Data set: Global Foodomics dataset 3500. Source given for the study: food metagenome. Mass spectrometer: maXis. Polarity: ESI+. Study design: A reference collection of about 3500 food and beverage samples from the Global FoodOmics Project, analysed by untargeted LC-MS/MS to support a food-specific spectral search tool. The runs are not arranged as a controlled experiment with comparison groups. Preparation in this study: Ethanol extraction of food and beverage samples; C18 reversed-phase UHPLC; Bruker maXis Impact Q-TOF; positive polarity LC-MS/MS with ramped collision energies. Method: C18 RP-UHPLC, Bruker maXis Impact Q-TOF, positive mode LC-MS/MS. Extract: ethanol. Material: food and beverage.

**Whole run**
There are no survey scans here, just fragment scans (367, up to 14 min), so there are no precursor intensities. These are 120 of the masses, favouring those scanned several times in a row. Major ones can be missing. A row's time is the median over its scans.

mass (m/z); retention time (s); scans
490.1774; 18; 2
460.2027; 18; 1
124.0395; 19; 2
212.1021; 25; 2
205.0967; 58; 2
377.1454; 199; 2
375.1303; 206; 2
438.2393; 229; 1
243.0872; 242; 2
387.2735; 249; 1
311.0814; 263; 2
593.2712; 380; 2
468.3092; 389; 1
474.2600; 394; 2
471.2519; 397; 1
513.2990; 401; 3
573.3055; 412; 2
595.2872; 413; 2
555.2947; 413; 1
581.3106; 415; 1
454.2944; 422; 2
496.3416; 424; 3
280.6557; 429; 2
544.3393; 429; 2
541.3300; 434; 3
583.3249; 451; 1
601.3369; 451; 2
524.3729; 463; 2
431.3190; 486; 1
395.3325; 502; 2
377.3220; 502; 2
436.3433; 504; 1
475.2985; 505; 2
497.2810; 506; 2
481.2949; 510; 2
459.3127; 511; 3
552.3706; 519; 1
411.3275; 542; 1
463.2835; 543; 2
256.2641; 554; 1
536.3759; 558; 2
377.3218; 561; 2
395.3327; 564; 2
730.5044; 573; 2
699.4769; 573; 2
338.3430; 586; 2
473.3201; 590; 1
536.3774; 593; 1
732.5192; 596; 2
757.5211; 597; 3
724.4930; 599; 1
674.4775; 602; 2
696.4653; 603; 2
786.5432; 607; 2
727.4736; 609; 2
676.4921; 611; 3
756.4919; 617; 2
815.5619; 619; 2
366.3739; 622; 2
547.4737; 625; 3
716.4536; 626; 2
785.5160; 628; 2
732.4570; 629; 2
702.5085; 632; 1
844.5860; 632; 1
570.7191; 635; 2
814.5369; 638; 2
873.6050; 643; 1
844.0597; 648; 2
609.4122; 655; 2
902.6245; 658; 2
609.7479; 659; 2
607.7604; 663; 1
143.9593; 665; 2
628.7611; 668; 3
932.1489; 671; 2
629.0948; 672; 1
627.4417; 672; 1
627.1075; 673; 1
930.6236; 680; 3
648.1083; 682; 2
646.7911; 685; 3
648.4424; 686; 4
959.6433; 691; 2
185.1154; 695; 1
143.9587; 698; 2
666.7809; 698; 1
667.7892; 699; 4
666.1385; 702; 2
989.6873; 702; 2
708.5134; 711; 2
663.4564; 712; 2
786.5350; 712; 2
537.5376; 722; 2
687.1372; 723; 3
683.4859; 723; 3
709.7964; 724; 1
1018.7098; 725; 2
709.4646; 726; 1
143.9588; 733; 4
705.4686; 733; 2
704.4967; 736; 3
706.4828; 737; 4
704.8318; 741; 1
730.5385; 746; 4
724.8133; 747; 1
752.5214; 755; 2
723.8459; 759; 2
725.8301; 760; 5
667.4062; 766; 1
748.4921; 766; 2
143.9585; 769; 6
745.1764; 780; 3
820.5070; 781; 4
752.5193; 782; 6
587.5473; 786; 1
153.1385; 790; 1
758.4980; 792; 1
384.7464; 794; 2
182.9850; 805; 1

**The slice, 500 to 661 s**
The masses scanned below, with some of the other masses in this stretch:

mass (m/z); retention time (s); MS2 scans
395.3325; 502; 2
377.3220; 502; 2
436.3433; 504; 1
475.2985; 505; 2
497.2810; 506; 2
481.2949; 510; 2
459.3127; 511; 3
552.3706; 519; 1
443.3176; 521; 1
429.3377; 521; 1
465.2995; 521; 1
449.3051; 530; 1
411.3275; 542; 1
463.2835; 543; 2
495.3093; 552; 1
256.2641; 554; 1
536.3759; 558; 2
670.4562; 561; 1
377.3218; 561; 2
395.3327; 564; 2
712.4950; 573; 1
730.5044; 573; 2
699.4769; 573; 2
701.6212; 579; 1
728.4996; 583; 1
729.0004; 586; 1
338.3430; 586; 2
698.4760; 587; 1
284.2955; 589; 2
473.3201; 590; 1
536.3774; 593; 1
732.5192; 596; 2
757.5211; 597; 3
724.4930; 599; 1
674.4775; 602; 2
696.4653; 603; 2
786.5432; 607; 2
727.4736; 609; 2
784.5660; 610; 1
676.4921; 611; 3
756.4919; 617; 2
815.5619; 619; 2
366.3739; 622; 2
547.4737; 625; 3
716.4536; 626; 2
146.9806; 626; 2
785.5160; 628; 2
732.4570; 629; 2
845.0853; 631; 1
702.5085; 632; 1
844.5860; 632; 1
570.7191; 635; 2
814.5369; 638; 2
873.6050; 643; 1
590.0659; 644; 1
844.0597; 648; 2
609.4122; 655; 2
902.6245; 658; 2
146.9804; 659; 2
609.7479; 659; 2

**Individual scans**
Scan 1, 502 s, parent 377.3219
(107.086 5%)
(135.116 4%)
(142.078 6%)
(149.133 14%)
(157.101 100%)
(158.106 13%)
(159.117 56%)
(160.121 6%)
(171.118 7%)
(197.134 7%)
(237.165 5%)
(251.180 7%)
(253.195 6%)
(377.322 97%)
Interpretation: Ion formula probably C28H41+.

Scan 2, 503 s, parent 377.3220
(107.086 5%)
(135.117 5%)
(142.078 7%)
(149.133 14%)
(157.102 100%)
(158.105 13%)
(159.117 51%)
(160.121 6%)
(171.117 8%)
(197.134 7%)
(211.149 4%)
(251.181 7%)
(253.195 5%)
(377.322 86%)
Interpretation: Ion formula probably C28H41+.

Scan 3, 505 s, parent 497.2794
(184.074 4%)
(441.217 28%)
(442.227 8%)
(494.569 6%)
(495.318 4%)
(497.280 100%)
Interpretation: Neutral losses: C4H8 to 441.217. Ion C28H43NaO4P+, likely [M+Na]+ of C28H43O4P; structure open. Another ion of the same compound would help confirm this.

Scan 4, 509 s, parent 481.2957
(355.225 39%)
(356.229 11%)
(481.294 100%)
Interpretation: Ion C28H42NaO5+, likely [M+Na]+ of C28H42O5; structure open.

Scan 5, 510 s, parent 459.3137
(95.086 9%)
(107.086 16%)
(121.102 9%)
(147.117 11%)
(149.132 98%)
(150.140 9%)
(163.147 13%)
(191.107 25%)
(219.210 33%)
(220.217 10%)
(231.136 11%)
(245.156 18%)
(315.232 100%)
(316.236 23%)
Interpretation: Elutes with scan 4, and the two masses fit one molecule, C28H42O5, as [M+Na]+ there and [M+H]+ here. That would make the ion C28H43O5+.
Candidates for C28H42O5 [M+H]+, with the chance of each:
Chaxine B, CC(C)C(C)C=CC(C)C1CCC2C(=CC(=O)OC3(C)CCC(O)CC3=O)C(=O)CCC21C, p=19%
something else, p=81%

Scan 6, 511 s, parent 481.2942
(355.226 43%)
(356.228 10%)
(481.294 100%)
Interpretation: Ion C28H42NaO5+, likely [M+Na]+ of C28H42O5; structure open.

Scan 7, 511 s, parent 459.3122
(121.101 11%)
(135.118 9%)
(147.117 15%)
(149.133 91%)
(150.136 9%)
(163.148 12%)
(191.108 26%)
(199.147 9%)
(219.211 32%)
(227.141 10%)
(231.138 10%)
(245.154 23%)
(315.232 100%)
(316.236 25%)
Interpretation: Comes out with scan 4, and together they fit one molecule, C28H42O5, as [M+Na]+ there and [M+H]+ here. So this ion is probably C28H43O5+.
Candidates for C28H42O5 [M+H]+, with the chance of each:
Chaxine B, CC(C)C(C)C=CC(C)C1CCC2C(=CC(=O)OC3(C)CCC(O)CC3=O)C(=O)CCC21C, p=19%
something else, p=81%

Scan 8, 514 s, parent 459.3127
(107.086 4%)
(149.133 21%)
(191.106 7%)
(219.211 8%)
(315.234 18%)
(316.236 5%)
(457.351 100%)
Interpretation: Elutes with scan 4, and together they fit one molecule, C28H42O5, as [M+Na]+ there and [M+H]+ here. So this ion is probably C28H43O5+.

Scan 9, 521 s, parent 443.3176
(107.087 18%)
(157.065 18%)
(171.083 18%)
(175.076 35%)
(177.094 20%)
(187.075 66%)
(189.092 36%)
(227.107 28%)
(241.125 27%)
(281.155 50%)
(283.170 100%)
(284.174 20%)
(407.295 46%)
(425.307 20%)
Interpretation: Neutral losses: H2O to 425.307, 2 H2O to 407.295. Ion C28H43O4+, likely [M+H]+ of C28H42O4; structure open.

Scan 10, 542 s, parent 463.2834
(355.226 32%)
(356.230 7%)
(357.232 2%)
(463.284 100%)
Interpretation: Ion C28H40NaO4+, likely [M+Na]+ of C28H40O4; structure open. A better scan would help confirm this.
Candidates for C28H40O4 [M+Na]+, with the chance of each:
Jiangxienone, CC(C)C(C)C=CC(C)C1CCC2C(=CC(=O)OC3(C)CCC=CC3=O)C(=O)CCC21C, p=30%
something else, p=70%

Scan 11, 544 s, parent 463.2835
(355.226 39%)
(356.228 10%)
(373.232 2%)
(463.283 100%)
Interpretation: Ion C28H40NaO4+, likely [M+Na]+ of C28H40O4; structure open. A better scan would help confirm this.
Candidates for C28H40O4 [M+Na]+, with the chance of each:
Jiangxienone, CC(C)C(C)C=CC(C)C1CCC2C(=CC(=O)OC3(C)CCC=CC3=O)C(=O)CCC21C, p=30%
something else, p=70%

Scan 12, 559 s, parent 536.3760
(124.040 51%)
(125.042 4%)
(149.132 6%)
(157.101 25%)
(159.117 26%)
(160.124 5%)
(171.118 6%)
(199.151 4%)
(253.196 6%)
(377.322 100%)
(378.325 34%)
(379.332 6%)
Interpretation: Fragments with one fitting formula: 171.118 C13H15+, 159.117 C12H15+.

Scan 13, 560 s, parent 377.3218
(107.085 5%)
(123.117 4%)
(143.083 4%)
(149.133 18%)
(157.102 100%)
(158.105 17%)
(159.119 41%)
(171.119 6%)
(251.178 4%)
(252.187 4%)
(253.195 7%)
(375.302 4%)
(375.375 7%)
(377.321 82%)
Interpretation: Assigned product ions: 157.102 C12H13+, 149.133 C11H17+. Ion formula probably C28H41+.

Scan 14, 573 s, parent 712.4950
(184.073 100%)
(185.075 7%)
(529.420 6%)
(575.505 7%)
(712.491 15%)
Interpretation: Ion formula probably C39H71NO8P+.

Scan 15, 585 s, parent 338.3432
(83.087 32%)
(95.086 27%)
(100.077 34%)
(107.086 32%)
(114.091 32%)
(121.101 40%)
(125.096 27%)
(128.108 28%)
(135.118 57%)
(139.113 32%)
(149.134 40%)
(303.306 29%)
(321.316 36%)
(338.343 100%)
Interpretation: Neutral losses: NH3 to 321.316, H2O + NH3 to 303.306. A weak lead: FA 22:1 amide, C22H43NO, [M+H]+.

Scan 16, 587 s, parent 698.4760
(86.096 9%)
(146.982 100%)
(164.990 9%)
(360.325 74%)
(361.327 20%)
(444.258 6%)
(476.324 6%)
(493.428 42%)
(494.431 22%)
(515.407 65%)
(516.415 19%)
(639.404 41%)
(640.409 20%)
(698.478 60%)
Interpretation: Neutral losses: C3H9N to 639.404. Fragment formulas: 639.404 C33H61NaO8P+, 146.982 C2H5NaO4P+. Ion C36H70NNaO8P+, likely [M+Na]+ of C36H70NO8P; structure open.

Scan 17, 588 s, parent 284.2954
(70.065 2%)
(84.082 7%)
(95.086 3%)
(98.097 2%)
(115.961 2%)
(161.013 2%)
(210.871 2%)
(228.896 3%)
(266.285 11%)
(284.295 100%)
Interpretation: Neutral losses: H2O to 266.285. A weak lead: SPB 18:1;O, C18H37NO, [M+H]+.

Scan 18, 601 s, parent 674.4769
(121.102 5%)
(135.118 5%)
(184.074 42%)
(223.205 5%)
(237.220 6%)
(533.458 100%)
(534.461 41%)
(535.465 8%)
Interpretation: Composition C36H69NO8P+; not identified further.

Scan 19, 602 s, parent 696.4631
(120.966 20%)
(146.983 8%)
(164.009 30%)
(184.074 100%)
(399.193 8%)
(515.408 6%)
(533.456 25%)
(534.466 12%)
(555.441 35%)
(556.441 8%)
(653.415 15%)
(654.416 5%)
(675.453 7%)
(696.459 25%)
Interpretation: Composition C36H68NNaO8P+; not identified further. Another ion of the same compound would help confirm this.

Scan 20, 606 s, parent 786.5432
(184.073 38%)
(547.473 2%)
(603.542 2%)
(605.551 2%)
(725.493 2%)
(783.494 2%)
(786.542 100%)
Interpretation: Ion formula probably C46H77NO7P+. A better scan would help confirm this.

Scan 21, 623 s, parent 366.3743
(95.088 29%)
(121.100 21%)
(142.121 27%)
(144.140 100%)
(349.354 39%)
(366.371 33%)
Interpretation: Ion formula probably C24H48NO+. A better scan would help confirm this. Much of the strong signal is not assigned to this ion.

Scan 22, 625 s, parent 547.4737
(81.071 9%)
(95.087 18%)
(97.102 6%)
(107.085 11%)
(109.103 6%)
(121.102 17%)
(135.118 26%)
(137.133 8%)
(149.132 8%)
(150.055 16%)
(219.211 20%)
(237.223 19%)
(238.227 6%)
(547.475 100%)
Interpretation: Assigned ions: 237.223 C16H29O+, 219.211 C16H27+, 135.118 C10H15+, 95.087 C7H11+. Ion formula probably C35H63O4+. Class: Glycerolipids.

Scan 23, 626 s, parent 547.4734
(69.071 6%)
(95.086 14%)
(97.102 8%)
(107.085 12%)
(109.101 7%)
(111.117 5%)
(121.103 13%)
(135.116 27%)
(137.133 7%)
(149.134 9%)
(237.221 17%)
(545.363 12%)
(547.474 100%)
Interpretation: Assigned product ions: 237.221 C16H29O+, 135.116 C10H15+, 95.086 C7H11+. Ion formula probably C35H63O4+. Class: Glycerolipids.

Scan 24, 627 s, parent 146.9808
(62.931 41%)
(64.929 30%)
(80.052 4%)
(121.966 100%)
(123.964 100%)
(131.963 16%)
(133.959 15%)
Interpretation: Likely inorganic or metal-containing ion.

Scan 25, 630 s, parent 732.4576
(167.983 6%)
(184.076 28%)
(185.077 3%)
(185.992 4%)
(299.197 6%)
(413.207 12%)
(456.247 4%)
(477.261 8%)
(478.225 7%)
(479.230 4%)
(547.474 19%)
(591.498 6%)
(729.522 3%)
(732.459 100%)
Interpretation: Ion formula probably C39H68NNaO8P+. Another ion of the same compound would help confirm this.

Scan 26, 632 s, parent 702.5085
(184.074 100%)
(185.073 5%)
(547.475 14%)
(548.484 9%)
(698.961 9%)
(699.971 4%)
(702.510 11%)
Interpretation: Lipid: PC 30:2 (C38H72NO8P, [M+H]+). Only the total of carbons and double bonds is known.

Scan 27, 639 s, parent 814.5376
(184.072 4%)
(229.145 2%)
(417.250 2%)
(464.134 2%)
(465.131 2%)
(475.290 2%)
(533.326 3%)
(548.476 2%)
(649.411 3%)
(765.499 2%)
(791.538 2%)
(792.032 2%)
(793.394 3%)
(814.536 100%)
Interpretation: Composition C47H77NO8P+; not identified further. A better scan would help confirm this.

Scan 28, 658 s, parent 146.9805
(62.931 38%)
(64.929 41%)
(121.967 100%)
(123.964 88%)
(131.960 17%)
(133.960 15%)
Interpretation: Likely inorganic or metal-containing ion.

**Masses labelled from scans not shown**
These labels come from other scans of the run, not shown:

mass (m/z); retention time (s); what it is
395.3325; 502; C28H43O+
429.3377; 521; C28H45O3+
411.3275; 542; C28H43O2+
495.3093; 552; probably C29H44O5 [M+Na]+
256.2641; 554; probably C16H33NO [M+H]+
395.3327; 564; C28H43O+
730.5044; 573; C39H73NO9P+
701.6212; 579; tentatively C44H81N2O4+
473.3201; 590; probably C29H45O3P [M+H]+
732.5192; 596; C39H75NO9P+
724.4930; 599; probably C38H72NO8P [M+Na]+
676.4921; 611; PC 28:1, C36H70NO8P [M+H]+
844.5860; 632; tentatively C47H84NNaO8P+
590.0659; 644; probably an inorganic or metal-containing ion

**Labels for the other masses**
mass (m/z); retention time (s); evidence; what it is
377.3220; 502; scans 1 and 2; tentatively C28H41+
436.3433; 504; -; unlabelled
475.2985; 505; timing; probably [M+H]+ of the molecule that gives 497.2810 (C28H43O4P)
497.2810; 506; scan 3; probably C28H43O4P [M+Na]+
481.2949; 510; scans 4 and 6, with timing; probably [M+Na]+ of the molecule that gives 459.3127 (C28H42O5)
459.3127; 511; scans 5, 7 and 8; probably C28H42O5 [M+H]+
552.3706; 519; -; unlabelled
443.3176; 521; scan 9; probably C28H42O4 [M+H]+
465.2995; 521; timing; probably [M+Na]+ of the molecule that gives 443.3176 (C28H42O4)
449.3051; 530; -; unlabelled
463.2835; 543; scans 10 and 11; probably C28H40O4 [M+Na]+
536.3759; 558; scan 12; unlabelled
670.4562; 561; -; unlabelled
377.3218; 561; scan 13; tentatively C28H41+
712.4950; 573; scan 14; tentatively C39H71NO8P+
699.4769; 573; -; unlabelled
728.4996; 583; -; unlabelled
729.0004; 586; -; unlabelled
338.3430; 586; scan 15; tentatively FA 22:1 amide, C22H43NO [M+H]+, usually a lab contaminant
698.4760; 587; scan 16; probably C36H70NO8P [M+Na]+
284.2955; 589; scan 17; tentatively SPB 18:1;O, C18H37NO [M+H]+
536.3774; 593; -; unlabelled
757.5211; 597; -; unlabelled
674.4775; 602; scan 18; C36H69NO8P+
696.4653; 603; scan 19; probably C36H68NNaO8P+
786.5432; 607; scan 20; tentatively C46H77NO7P+
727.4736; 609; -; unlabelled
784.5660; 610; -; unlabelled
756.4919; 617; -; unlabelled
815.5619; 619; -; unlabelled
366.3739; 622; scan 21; tentatively C24H48NO+ (the spectrum may be mixed)
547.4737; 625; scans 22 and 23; tentatively C35H63O4+
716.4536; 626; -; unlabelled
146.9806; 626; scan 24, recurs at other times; probably an inorganic or metal-containing ion (perhaps background, or a peak's tail)
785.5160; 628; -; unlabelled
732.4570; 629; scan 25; tentatively C39H68NNaO8P+
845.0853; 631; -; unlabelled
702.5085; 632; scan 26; PC 30:2, C38H72NO8P [M+H]+
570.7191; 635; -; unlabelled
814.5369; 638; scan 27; probably C47H77NO8P+
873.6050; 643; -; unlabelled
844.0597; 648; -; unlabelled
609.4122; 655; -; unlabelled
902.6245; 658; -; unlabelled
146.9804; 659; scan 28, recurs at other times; probably an inorganic or metal-containing ion (perhaps background, or a peak's tail)
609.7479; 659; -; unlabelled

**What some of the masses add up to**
- At 506 s, 2 masses probably come from one molecule, C28H43O4P: 497.2810 [M+Na]+ and 475.2985 [M+H]+.
- At 511 s, 2 masses probably come from one molecule, C28H42O5: 459.3127 [M+H]+ and 481.2949 [M+Na]+.
- At 521 s, 2 masses probably come from one molecule, C28H42O4: 443.3176 [M+H]+ and 465.2995 [M+Na]+.